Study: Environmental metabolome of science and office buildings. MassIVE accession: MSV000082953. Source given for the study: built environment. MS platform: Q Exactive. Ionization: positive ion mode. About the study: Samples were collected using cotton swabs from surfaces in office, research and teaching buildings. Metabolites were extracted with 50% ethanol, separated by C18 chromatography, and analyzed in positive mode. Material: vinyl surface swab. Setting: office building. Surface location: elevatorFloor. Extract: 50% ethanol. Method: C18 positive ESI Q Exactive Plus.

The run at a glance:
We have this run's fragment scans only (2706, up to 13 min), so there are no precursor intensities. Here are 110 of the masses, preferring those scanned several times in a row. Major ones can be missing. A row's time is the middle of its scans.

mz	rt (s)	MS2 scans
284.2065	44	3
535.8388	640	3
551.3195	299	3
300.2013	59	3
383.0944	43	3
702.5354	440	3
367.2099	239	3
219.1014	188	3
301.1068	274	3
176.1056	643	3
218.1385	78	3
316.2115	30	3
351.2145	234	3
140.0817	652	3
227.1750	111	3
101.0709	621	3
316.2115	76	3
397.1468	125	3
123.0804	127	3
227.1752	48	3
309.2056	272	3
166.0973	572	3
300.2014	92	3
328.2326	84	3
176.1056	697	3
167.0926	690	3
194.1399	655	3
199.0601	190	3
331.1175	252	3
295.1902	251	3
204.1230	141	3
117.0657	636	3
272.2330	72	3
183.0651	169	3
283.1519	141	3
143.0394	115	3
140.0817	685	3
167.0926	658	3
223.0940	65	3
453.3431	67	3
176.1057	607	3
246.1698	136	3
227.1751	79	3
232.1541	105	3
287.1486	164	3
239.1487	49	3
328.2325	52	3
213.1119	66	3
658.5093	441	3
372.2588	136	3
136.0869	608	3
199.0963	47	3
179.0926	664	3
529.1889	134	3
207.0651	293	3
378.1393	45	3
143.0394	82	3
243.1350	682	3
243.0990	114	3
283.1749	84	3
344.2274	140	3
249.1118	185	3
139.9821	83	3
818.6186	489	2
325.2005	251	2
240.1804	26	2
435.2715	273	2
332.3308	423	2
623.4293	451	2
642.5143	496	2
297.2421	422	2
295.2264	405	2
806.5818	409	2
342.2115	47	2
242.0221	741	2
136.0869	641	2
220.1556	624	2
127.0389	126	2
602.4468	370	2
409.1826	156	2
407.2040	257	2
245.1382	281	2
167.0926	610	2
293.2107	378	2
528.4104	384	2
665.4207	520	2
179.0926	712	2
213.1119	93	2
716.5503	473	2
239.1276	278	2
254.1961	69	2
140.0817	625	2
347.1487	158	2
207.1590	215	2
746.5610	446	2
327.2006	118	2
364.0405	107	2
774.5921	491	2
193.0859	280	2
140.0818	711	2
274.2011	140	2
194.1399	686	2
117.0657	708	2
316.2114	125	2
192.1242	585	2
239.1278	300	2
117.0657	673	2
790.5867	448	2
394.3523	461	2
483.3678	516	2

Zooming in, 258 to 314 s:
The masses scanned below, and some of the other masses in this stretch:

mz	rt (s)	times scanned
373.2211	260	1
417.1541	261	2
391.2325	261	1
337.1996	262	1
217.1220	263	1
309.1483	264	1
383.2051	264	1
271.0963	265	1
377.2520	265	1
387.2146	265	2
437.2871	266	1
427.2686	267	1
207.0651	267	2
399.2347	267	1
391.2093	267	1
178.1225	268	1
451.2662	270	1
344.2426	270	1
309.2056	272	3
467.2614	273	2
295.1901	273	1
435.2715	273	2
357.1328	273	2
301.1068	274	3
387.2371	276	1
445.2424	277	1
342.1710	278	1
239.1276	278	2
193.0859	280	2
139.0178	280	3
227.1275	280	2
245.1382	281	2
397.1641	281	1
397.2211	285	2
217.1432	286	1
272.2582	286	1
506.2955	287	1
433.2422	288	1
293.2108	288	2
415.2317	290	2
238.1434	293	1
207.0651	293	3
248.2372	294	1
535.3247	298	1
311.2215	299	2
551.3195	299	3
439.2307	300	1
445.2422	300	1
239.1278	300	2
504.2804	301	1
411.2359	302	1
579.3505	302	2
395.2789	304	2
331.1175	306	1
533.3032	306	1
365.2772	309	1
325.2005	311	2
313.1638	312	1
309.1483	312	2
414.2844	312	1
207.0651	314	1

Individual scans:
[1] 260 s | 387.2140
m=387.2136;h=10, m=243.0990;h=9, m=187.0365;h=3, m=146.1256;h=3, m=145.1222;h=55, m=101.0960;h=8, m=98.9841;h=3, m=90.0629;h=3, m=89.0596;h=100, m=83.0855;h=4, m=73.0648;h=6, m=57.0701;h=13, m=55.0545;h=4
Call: Tentatively bis[2-(2-butoxyethoxy)ethyl] hydrogen phosphate, CCCCOCCOCCOP(=O)(O)OCCOCCOCCCC (C16H35O8P, [M+H]+).
Peak assignments:
387.2136: C16H36O8P+ (precursor)
243.0990: C8H20O6P+ loss of C8H16O2
145.1222: C8H17O2+
101.0960: C6H13O+
89.0596: C4H9O2+
73.0648: C4H9O+
57.0701: C4H9+
55.0545: C4H7+
Possible structures for C16H35O8P [M+H]+ (probability):
bis[2-(2-butoxyethoxy)ethyl] hydrogen phosphate, CCCCOCCOCCOP(=O)(O)OCCOCCOCCCC: 0.69
something else: 0.31

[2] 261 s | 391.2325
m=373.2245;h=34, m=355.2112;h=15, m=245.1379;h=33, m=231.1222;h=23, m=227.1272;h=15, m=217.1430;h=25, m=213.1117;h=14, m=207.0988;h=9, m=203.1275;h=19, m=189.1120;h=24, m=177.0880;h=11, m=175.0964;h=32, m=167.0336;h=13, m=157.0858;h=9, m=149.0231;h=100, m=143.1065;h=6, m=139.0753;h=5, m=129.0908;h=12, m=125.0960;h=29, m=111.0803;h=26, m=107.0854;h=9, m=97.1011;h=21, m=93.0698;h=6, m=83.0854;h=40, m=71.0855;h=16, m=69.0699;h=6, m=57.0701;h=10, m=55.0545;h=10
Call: Tentative composition C19H35O8+.
Peak assignments:
355.2112: C19H31O6+ loss of 2 H2O
245.1379: C12H21O5+ loss of C7H14O3
231.1222: C11H19O5+ loss of C8H16O3
227.1272: C12H19O4+ loss of C7H16O4
217.1430: C11H21O4+ loss of C8H14O4
213.1117: C11H17O4+ loss of C8H18O4
203.1275: C10H19O4+ loss of C9H16O4
189.1120: C9H17O4+
175.0964: C8H15O4+
167.0336: C8H7O4+
157.0858: C8H13O3+
149.0231: C8H5O3+
143.1065: C8H15O2+
139.0753: C8H11O2+
129.0908: C7H13O2+
125.0960: C8H13O+
111.0803: C7H11O+
107.0854: C8H11+
97.1011: C7H13+
93.0698: C7H9+
83.0854: C6H11+
71.0855: C5H11+
69.0699: C5H9+
57.0701: C4H9+
55.0545: C4H7+

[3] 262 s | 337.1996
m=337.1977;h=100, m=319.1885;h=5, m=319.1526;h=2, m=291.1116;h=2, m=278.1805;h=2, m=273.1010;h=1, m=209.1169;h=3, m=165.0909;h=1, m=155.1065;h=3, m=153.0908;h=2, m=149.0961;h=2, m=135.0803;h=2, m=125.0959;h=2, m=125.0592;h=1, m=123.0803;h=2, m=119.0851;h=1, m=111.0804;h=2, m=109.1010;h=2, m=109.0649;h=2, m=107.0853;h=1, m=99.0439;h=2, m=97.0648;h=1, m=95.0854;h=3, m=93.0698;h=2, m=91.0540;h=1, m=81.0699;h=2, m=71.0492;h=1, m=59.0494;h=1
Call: Mass differences fit H2O to 319.1885. Low-mass fragments fit 165.0909 C10H13O2+, 155.1065 C9H15O2+, 153.0908 C9H13O2+, 149.0961 C10H13O+, 135.0803 C9H11O+, 125.0959 C8H13O+, 125.0592 C7H9O2+, 123.0803 C8H11O+, 119.0851 C9H11+, 111.0804 C7H11O+, 109.1010 C8H13+, 109.0649 C7H9O+, 107.0853 C8H11+, 99.0439 C5H7O2+, 97.0648 C6H9O+, 95.0854 C7H11+, 93.0698 C7H9+, 91.0540 C7H7+, 81.0699 C6H9+, 71.0492 C4H7O+, 59.0494 C3H7O+.

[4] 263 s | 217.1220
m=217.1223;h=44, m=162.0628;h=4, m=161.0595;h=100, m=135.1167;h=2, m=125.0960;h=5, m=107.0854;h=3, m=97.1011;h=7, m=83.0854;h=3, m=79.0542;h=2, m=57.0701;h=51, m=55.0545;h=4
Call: Ion formula C14H17O2+; adduct and structure open.
Peak assignments:
217.1223: C14H17O2+ (precursor)
161.0595: C10H9O2+ loss of C4H8
125.0960: C8H13O+ loss of C6H4O
97.1011: C7H13+ loss of C7H4O2
57.0701: C4H9+ loss of C10H8O2
55.0545: C4H7+ loss of C10H10O2

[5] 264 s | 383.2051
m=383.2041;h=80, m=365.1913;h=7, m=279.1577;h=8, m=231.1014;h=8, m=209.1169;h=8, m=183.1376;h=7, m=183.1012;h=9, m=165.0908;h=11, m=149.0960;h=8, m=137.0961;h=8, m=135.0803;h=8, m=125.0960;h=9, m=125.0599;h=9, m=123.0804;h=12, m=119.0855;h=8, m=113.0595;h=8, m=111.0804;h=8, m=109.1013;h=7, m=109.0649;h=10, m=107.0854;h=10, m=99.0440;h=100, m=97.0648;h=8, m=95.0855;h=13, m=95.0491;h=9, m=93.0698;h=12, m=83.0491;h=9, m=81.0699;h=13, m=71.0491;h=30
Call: Formula candidates: C20H31O7+ 0.78. Under C20H31O7+: peaks explained: 209.1169 C12H17O3+, 183.1376 C11H19O2+, 183.1012 C10H15O3+, 165.0908 C10H13O2+, 149.0960 C10H13O+, 137.0961 C9H13O+, 135.0803 C9H11O+, 125.0960 C8H13O+, 125.0599 C7H9O2+, 123.0804 C8H11O+, 119.0855 C9H11+, 113.0595 C6H9O2+, 111.0804 C7H11O+, 109.1013 C8H13+, 109.0649 C7H9O+, 107.0854 C8H11+, 99.0440 C5H7O2+, 97.0648 C6H9O+, 95.0855 C7H11+, 95.0491 C6H7O+, 93.0698 C7H9+, 83.0491 C5H7O+, 81.0699 C6H9+, 71.0491 C4H7O+.

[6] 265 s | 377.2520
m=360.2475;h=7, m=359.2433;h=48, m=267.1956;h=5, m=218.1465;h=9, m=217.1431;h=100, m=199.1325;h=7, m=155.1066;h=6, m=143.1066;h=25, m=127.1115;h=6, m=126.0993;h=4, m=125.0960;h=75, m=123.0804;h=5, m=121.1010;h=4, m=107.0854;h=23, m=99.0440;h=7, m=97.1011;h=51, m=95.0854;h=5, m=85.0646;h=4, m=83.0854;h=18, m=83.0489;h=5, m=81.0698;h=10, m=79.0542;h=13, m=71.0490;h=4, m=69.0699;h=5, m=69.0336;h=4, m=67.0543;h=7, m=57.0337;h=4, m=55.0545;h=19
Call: Tentative composition C19H37O7+.
Peak assignments:
359.2433: C19H35O6+ loss of H2O
267.1956: C16H27O3+
217.1431: C11H21O4+ loss of C8H16O3
199.1325: C11H19O3+ loss of C8H18O4
155.1066: C9H15O2+
143.1066: C8H15O2+
127.1115: C8H15O+
125.0960: C8H13O+
123.0804: C8H11O+
121.1010: C9H13+
107.0854: C8H11+
99.0440: C5H7O2+
97.1011: C7H13+
95.0854: C7H11+
85.0646: C5H9O+
83.0854: C6H11+
83.0489: C5H7O+
81.0698: C6H9+
79.0542: C6H7+
71.0490: C4H7O+
69.0699: C5H9+
69.0336: C4H5O+
67.0543: C5H7+
57.0337: C3H5O+
55.0545: C4H7+

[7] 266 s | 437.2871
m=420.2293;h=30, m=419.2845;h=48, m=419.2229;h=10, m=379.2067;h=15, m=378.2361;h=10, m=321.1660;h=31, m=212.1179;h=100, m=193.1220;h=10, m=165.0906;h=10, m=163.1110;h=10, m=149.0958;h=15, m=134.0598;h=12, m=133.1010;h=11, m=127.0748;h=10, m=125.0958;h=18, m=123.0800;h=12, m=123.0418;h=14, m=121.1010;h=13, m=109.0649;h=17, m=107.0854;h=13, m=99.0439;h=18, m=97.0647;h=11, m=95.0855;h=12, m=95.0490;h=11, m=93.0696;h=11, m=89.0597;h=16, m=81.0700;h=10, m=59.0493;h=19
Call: Low-mass fragments fit 149.0958 C10H13O+, 133.1010 C10H13+, 127.0748 C7H11O2+, 125.0958 C8H13O+, 123.0800 C8H11O+, 121.1010 C9H13+, 109.0649 C7H9O+, 107.0854 C8H11+, 99.0439 C5H7O2+, 97.0647 C6H9O+, 95.0855 C7H11+, 95.0490 C6H7O+, 93.0696 C7H9+, 89.0597 C4H9O2+, 81.0700 C6H9+, 59.0493 C3H7O+.

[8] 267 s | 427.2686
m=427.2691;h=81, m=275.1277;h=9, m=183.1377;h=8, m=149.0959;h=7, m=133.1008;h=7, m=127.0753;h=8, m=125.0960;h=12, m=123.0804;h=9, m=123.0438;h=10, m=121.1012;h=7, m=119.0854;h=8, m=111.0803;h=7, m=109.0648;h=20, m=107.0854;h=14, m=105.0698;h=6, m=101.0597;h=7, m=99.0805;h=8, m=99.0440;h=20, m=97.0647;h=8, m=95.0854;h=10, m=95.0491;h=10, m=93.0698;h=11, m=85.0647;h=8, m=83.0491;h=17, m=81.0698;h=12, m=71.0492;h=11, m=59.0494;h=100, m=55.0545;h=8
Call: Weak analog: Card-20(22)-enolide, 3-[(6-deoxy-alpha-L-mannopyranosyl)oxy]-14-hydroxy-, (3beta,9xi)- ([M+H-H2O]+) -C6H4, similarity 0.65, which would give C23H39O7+. Formula candidates: C23H39O7+ 0.87. Under C23H39O7+: assigned ions: 183.1377 C11H19O2+, 149.0959 C10H13O+, 133.1008 C10H13+, 127.0753 C7H11O2+, 125.0960 C8H13O+, 123.0804 C8H11O+, 123.0438 C7H7O2+, 121.1012 C9H13+, 119.0854 C9H11+, 111.0803 C7H11O+, 109.0648 C7H9O+, 107.0854 C8H11+, 105.0698 C8H9+, 101.0597 C5H9O2+, 99.0805 C6H11O+, 99.0440 C5H7O2+, 97.0647 C6H9O+, 95.0854 C7H11+, 95.0491 C6H7O+, 93.0698 C7H9+, 85.0647 C5H9O+, 83.0491 C5H7O+, 81.0698 C6H9+, 71.0492 C4H7O+, 59.0494 C3H7O+, 55.0545 C4H7+.

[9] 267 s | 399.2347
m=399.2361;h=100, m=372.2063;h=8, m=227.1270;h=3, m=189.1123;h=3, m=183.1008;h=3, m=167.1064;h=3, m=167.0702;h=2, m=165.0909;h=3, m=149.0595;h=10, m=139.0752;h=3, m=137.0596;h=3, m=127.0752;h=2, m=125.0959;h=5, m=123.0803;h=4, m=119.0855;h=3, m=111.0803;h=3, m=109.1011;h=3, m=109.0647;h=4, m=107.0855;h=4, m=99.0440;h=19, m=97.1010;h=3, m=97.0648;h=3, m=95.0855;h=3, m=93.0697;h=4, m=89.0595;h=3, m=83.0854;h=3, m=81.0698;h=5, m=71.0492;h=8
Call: C19H36NaO7+; most likely C19H36O7 as [M+Na]+. No structure assigned. A better scan would help confirm this.
Peak assignments:
399.2361: C19H36NaO7+ (precursor)
227.1270: C12H19O4+
189.1123: C9H17O4+
183.1008: C10H15O3+
167.1064: C10H15O2+
167.0702: C9H11O3+
165.0909: C10H13O2+
149.0595: C9H9O2+
139.0752: C8H11O2+
137.0596: C8H9O2+
127.0752: C7H11O2+
125.0959: C8H13O+
123.0803: C8H11O+
119.0855: C9H11+
111.0803: C7H11O+
109.1011: C8H13+
109.0647: C7H9O+
107.0855: C8H11+
99.0440: C5H7O2+
97.1010: C7H13+
97.0648: C6H9O+
95.0855: C7H11+
93.0697: C7H9+
89.0595: C4H9O2+
83.0854: C6H11+
81.0698: C6H9+
71.0492: C4H7O+

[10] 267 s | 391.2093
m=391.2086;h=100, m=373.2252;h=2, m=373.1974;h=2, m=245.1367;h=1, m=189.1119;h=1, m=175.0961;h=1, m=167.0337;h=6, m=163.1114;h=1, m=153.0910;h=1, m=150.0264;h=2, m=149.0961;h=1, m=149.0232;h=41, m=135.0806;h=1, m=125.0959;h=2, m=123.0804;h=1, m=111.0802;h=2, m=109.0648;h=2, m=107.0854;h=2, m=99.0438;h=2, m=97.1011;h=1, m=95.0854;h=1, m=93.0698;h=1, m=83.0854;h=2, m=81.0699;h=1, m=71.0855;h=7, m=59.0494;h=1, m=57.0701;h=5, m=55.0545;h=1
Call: Tentative composition C20H32NaO6+.
Peak assignments:
391.2086: C20H32NaO6+ (precursor)
373.1974: C20H30NaO5+ loss of H2O
167.0337: C8H7O4+
149.0232: C8H5O3+
125.0959: C8H13O+
111.0802: C7H11O+
107.0854: C8H11+
83.0854: C6H11+
71.0855: C5H11+
57.0701: C4H9+

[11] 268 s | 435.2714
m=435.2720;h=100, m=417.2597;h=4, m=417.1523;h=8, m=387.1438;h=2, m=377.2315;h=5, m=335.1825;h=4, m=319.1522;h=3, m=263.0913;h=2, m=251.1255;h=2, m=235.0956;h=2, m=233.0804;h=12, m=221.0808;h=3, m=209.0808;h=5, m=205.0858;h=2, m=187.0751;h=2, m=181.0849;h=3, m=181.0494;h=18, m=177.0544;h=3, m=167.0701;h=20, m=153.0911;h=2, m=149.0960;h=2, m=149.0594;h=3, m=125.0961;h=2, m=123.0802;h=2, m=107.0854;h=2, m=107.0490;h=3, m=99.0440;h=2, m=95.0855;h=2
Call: Mass differences fit H2O to 417.2597. Low-mass fragments fit 167.0701 C9H11O3+, 153.0911 C9H13O2+, 149.0960 C10H13O+, 125.0961 C8H13O+, 123.0802 C8H11O+, 107.0854 C8H11+, 107.0490 C7H7O+, 99.0440 C5H7O2+, 95.0855 C7H11+.

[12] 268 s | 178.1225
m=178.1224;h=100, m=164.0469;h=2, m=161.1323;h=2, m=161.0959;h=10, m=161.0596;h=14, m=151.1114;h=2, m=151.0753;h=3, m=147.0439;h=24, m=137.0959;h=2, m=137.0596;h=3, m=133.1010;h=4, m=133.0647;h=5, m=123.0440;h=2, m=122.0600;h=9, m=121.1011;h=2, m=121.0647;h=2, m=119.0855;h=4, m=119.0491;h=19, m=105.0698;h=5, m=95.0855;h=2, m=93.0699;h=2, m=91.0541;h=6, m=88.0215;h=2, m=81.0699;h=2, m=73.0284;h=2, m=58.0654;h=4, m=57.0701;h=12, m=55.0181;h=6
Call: C11H16NO+; most likely C11H15NO as [M+H]+. No structure assigned.
Peak assignments:
178.1224: C11H16NO+ (precursor)
161.0959: C11H13O+ loss of NH3
151.1114: C10H15O+ loss of HCN
137.0959: C9H13O+ loss of C2H3N
133.1010: C10H13+ loss of CH3NO
133.0647: C9H9O+ loss of C2H7N
122.0600: C7H8NO+ loss of C4H8
121.1011: C9H13+ loss of C2H3NO
121.0647: C8H9O+ loss of C3H7N
119.0855: C9H11+ loss of C2H5NO
119.0491: C8H7O+ loss of C3H9N
105.0698: C8H9+ loss of C3H7NO
95.0855: C7H11+ loss of C4H5NO
93.0699: C7H9+ loss of C4H7NO
91.0541: C7H7+ loss of C4H9NO
81.0699: C6H9+ loss of C5H7NO
58.0654: C3H8N+ loss of C8H8O
57.0701: C4H9+ loss of C7H7NO
55.0181: C3H3O+ loss of C8H13N
Possible structures for C11H15NO [M+H]+ (probability):
4-tert-butylbenzamide, CC(C)(C)c1ccc(C(N)=O)cc1: 0.19
4-tert-butyl-2-methanimidoylphenol, CC(C)(C)c1ccc(O)c(C=N)c1: 0.10
something else: 0.71

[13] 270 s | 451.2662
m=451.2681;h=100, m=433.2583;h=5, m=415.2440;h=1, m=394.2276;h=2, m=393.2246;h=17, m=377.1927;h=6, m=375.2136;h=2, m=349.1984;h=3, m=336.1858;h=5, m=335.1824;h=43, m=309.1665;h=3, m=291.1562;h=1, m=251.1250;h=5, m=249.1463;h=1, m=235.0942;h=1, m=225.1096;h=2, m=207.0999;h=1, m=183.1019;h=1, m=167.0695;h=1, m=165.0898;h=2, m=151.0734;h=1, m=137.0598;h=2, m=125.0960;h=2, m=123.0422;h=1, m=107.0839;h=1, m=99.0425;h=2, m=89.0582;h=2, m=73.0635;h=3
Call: Tentative composition C23H40NaO7+. A better scan would help confirm this.
Peak assignments:
451.2681: C23H40NaO7+ (precursor)
393.2246: C20H34NaO6+ loss of C3H6O
377.1927: C19H30NaO6+ loss of C4H10O
375.2136: C20H32NaO5+ loss of C3H8O2
349.1984: C18H30NaO5+ loss of C5H10O2
335.1824: C17H28NaO5+ loss of C6H12O2
309.1665: C15H26NaO5+ loss of C8H14O2
251.1250: C12H20NaO4+
137.0598: C8H9O2+
99.0425: C3H8NaO2+

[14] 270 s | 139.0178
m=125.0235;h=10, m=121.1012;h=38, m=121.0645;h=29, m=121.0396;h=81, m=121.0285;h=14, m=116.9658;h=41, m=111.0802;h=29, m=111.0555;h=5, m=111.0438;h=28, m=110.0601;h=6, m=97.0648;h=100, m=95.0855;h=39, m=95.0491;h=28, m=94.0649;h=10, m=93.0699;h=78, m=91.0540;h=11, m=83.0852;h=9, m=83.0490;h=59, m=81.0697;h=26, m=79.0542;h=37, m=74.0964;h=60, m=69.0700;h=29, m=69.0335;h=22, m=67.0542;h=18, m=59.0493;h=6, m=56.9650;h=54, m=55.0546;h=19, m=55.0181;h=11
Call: Low-mass fragments fit 59.0493 C3H7O+, 55.0546 C4H7+.

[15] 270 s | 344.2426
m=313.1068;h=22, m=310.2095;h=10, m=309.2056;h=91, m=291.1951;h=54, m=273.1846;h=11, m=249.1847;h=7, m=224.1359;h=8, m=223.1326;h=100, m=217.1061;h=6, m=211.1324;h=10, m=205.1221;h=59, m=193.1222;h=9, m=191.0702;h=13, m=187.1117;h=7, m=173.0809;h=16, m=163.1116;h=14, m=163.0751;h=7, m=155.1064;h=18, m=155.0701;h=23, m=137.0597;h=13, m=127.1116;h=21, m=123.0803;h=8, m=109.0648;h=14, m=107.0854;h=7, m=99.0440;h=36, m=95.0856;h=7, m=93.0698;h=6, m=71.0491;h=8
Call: C18H34NO5+; most likely C18H30O5 as [M+NH4]+. No structure assigned.
Peak assignments:
309.2056: C18H29O4+ loss of H2O + NH3
291.1951: C18H27O3+ loss of 2 H2O + NH3
273.1846: C18H25O2+
249.1847: C16H25O2+
217.1061: C10H17O5+ loss of C8H17N
211.1324: C12H19O3+ loss of C6H15NO2
187.1117: C13H15O+
173.0809: C8H13O4+ loss of C10H21NO
163.1116: C11H15O+
163.0751: C10H11O2+
155.1064: C9H15O2+ loss of C9H19NO3
155.0701: C8H11O3+ loss of C10H23NO2
137.0597: C8H9O2+
127.1116: C8H15O+
123.0803: C8H11O+
109.0648: C7H9O+
107.0854: C8H11+
99.0440: C5H7O2+
95.0856: C7H11+
93.0698: C7H9+
71.0491: C4H7O+

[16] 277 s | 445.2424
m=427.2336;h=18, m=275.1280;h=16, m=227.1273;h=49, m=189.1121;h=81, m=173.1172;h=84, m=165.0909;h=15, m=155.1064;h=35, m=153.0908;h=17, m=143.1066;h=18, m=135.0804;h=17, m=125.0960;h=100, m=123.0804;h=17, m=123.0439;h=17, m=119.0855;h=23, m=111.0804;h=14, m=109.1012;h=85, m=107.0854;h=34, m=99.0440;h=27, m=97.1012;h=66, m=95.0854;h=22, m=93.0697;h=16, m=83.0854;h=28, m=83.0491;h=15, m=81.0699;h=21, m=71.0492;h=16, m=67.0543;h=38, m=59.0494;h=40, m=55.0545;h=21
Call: Tentative composition C22H37O9+.
Peak assignments:
427.2336: C22H35O8+ loss of H2O
227.1273: C12H19O4+
189.1121: C9H17O4+
173.1172: C9H17O3+
165.0909: C10H13O2+
155.1064: C9H15O2+
153.0908: C9H13O2+
143.1066: C8H15O2+
135.0804: C9H11O+
125.0960: C8H13O+
123.0804: C8H11O+
123.0439: C7H7O2+
119.0855: C9H11+
111.0804: C7H11O+
109.1012: C8H13+
107.0854: C8H11+
99.0440: C5H7O2+
97.1012: C7H13+
95.0854: C7H11+
93.0697: C7H9+
83.0854: C6H11+
83.0491: C5H7O+
81.0699: C6H9+
71.0492: C4H7O+
67.0543: C5H7+
59.0494: C3H7O+
55.0545: C4H7+

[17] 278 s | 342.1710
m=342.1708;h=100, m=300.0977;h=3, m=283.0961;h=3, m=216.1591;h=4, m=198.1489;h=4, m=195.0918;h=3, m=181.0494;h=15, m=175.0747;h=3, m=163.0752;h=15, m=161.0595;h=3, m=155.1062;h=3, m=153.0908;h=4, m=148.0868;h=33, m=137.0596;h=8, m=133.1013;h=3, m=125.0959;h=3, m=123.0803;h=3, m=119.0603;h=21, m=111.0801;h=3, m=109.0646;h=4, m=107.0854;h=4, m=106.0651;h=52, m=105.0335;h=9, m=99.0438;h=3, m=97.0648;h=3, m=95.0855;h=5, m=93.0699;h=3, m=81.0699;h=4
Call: Low-mass fragments fit 155.1062 C9H15O2+, 153.0908 C9H13O2+, 148.0868 C8H10N3+, 137.0596 C8H9O2+, 133.1013 C10H13+, 125.0959 C8H13O+, 123.0803 C8H11O+, 119.0603 C7H7N2+, 111.0801 C7H11O+, 109.0646 C7H9O+, 107.0854 C8H11+, 106.0651 C7H8N+, 99.0438 C5H7O2+, 97.0648 C6H9O+, 95.0855 C7H11+, 93.0699 C7H9+, 81.0699 C6H9+.

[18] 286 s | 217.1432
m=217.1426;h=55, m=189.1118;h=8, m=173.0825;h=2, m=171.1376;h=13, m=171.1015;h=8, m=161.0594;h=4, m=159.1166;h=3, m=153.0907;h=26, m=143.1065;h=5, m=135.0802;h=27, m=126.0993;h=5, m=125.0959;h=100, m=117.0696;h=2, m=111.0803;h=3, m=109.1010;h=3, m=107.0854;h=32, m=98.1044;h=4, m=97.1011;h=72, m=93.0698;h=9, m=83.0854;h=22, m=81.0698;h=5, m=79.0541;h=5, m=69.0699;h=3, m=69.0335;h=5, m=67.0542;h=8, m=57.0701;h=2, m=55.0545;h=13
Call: Tentatively azelaic acid monoethyl ester, CCOC(=O)CCCCCCCC(=O)O (C11H20O4, [M+H]+).
Peak assignments:
217.1426: C11H21O4+ (precursor)
189.1118: C9H17O4+ loss of C2H4
171.1376: C10H19O2+ loss of CH2O2
171.1015: C9H15O3+ loss of C2H6O
153.0907: C9H13O2+
143.1065: C8H15O2+ loss of C3H6O2
135.0802: C9H11O+
125.0959: C8H13O+ loss of C3H8O3
107.0854: C8H11+
97.1011: C7H13+ loss of C4H8O4
93.0698: C7H9+
83.0854: C6H11+ loss of C5H10O4
81.0698: C6H9+ loss of C5H12O4
79.0541: C6H7+
69.0335: C4H5O+ loss of C7H16O3
67.0542: C5H7+ loss of C6H14O4
55.0545: C4H7+ loss of C7H14O4
Possible structures for C11H20O4 [M+H]+ (probability):
azelaic acid monoethyl ester, CCOC(=O)CCCCCCCC(=O)O: 0.55
Undecanedioic acid, O=C(O)CCCCCCCCCC(=O)O: 0.03
something else: 0.42

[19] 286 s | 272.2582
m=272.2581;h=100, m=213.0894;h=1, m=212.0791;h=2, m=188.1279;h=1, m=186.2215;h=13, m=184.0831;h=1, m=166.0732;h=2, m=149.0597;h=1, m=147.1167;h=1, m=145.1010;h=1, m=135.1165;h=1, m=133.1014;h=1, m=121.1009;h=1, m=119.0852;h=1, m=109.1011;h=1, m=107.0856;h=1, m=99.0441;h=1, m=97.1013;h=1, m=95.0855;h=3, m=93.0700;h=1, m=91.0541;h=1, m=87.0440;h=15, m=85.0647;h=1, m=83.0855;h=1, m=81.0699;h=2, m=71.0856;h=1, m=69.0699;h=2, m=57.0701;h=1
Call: Tentative composition C16H34NO2+.
Peak assignments:
272.2581: C16H34NO2+ (precursor)
186.2215: C12H28N+ loss of C4H6O2
147.1167: C11H15+
135.1165: C10H15+
133.1014: C10H13+
121.1009: C9H13+
119.0852: C9H11+
109.1011: C8H13+
107.0856: C8H11+
99.0441: C5H7O2+
97.1013: C7H13+ loss of C9H21NO2
95.0855: C7H11+
93.0700: C7H9+
91.0541: C7H7+
87.0440: C4H7O2+ loss of C12H27N
85.0647: C5H9O+ loss of C11H25NO
83.0855: C6H11+ loss of C10H23NO2
81.0699: C6H9+
71.0856: C5H11+
69.0699: C5H9+
57.0701: C4H9+

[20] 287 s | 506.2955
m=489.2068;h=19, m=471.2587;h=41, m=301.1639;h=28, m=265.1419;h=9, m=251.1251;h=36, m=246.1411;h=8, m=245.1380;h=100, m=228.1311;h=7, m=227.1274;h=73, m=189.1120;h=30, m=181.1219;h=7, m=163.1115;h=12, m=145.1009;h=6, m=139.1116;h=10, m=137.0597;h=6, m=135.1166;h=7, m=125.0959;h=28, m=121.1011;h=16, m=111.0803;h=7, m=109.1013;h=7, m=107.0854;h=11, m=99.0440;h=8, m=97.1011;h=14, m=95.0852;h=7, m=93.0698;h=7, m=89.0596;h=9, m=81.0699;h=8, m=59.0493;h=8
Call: Tentative composition C24H44NO10+.
Peak assignments:
471.2587: C24H39O9+ loss of H2O + NH3
301.1639: C15H25O6+
245.1380: C12H21O5+
227.1274: C12H19O4+
189.1120: C9H17O4+
181.1219: C11H17O2+
163.1115: C11H15O+
145.1009: C11H13+
139.1116: C9H15O+
137.0597: C8H9O2+
135.1166: C10H15+
125.0959: C8H13O+
121.1011: C9H13+
111.0803: C7H11O+
109.1013: C8H13+
107.0854: C8H11+
99.0440: C5H7O2+
97.1011: C7H13+
95.0852: C7H11+
93.0698: C7H9+
89.0596: C4H9O2+
81.0699: C6H9+
59.0493: C3H7O+

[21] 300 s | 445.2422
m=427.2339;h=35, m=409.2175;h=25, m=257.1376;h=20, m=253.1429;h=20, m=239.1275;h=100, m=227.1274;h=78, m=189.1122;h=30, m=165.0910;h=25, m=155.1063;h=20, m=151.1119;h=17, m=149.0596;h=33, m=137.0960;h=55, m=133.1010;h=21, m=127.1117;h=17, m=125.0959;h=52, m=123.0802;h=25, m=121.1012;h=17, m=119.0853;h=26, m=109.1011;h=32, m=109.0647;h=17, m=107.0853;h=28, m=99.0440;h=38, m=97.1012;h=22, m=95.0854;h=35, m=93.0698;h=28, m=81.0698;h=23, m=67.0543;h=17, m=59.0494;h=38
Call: Ion formula C22H37O9+; adduct and structure open.
Peak assignments:
257.1376: C13H21O5+ loss of C9H16O4
253.1429: C14H21O4+ loss of C8H16O5
239.1275: C13H19O4+
227.1274: C12H19O4+
189.1122: C9H17O4+
165.0910: C10H13O2+
155.1063: C9H15O2+
151.1119: C10H15O+
149.0596: C9H9O2+
137.0960: C9H13O+
133.1010: C10H13+
127.1117: C8H15O+
125.0959: C8H13O+
123.0802: C8H11O+
121.1012: C9H13+
119.0853: C9H11+
109.1011: C8H13+
109.0647: C7H9O+
107.0853: C8H11+
99.0440: C5H7O2+
97.1012: C7H13+
95.0854: C7H11+
93.0698: C7H9+
81.0698: C6H9+
67.0543: C5H7+
59.0494: C3H7O+

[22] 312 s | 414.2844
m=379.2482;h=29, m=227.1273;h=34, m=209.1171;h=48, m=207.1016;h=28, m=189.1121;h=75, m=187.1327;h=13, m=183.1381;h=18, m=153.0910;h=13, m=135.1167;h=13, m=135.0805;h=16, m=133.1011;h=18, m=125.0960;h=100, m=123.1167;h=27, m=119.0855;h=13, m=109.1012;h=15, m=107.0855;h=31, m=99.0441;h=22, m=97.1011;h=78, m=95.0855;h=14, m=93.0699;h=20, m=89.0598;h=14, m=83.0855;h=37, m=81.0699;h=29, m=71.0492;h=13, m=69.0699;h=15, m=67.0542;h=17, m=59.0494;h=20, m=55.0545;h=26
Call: C22H40NO6+; most likely C22H36O6 as [M+NH4]+. No structure assigned.
Peak assignments:
379.2482: C22H35O5+ loss of H2O + NH3
227.1273: C12H19O4+ loss of C10H21NO2
209.1171: C12H17O3+
207.1016: C12H15O3+
189.1121: C9H17O4+
187.1327: C10H19O3+
183.1381: C11H19O2+
153.0910: C9H13O2+
135.1167: C10H15+
135.0805: C9H11O+
133.1011: C10H13+
125.0960: C8H13O+
123.1167: C9H15+
119.0855: C9H11+
109.1012: C8H13+
107.0855: C8H11+
99.0441: C5H7O2+
97.1011: C7H13+
95.0855: C7H11+
93.0699: C7H9+
83.0855: C6H11+
81.0699: C6H9+
71.0492: C4H7O+
69.0699: C5H9+
67.0542: C5H7+
59.0494: C3H7O+
55.0545: C4H7+

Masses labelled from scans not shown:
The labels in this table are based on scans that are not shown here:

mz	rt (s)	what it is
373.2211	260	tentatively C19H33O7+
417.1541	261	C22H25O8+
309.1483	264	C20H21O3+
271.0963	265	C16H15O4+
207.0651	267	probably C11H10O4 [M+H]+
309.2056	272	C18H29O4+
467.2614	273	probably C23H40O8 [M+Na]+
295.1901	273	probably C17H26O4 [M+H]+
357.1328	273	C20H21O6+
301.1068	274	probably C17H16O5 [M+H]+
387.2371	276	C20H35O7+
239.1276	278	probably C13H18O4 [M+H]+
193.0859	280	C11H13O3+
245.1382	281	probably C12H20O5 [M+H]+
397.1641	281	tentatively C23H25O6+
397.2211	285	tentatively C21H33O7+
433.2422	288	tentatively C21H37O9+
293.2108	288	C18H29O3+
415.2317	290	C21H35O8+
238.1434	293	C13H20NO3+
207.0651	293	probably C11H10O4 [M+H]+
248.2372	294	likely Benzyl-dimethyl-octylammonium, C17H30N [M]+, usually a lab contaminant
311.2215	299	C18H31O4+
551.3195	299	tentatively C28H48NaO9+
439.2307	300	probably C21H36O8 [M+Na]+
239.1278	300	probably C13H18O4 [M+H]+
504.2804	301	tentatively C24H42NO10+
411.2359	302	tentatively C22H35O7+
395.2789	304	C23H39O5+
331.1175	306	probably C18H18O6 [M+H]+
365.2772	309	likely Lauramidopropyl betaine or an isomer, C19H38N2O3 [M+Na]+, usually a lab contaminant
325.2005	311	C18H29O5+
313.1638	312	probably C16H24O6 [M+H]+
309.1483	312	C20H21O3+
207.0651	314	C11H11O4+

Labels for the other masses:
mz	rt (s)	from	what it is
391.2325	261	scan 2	tentatively C19H35O8+
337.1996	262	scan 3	not assigned
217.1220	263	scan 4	C14H17O2+
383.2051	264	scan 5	not assigned
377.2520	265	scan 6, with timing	probably [M+H]+ of the molecule that gives 399.2347 (C19H36O7)
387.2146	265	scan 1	tentatively bis[2-(2-butoxyethoxy)ethyl] hydrogen phosphate, C16H35O8P [M+H]+, usually a lab contaminant
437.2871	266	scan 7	not assigned
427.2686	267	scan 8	not assigned
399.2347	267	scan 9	probably C19H36O7 [M+Na]+
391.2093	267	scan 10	tentatively C20H32NaO6+
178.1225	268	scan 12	probably C11H15NO [M+H]+
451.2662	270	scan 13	tentatively C23H40NaO7+
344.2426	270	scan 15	probably C18H30O5 [M+NH4]+
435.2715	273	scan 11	not assigned
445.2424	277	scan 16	tentatively C22H37O9+
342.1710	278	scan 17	not assigned
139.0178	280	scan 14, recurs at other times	not assigned (perhaps background, or a peak's tail)
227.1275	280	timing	probably [M+H-H2O]+ of the molecule that gives 245.1382 (C12H20O5)
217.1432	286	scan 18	tentatively azelaic acid monoethyl ester, C11H20O4 [M+H]+
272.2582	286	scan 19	tentatively C16H34NO2+
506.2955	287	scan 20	tentatively C24H44NO10+
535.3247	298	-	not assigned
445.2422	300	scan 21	C22H37O9+
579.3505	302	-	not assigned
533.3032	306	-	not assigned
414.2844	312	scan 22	probably C22H36O6 [M+NH4]+

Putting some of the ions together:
- At 267 s, 2 masses probably come from one molecule, C19H36O7: 399.2347 [M+Na]+ and 377.2520 [M+H]+.
- At 281 s, 2 masses probably come from one molecule, C12H20O5: 245.1382 [M+H]+ and 227.1275 [M+H-H2O]+.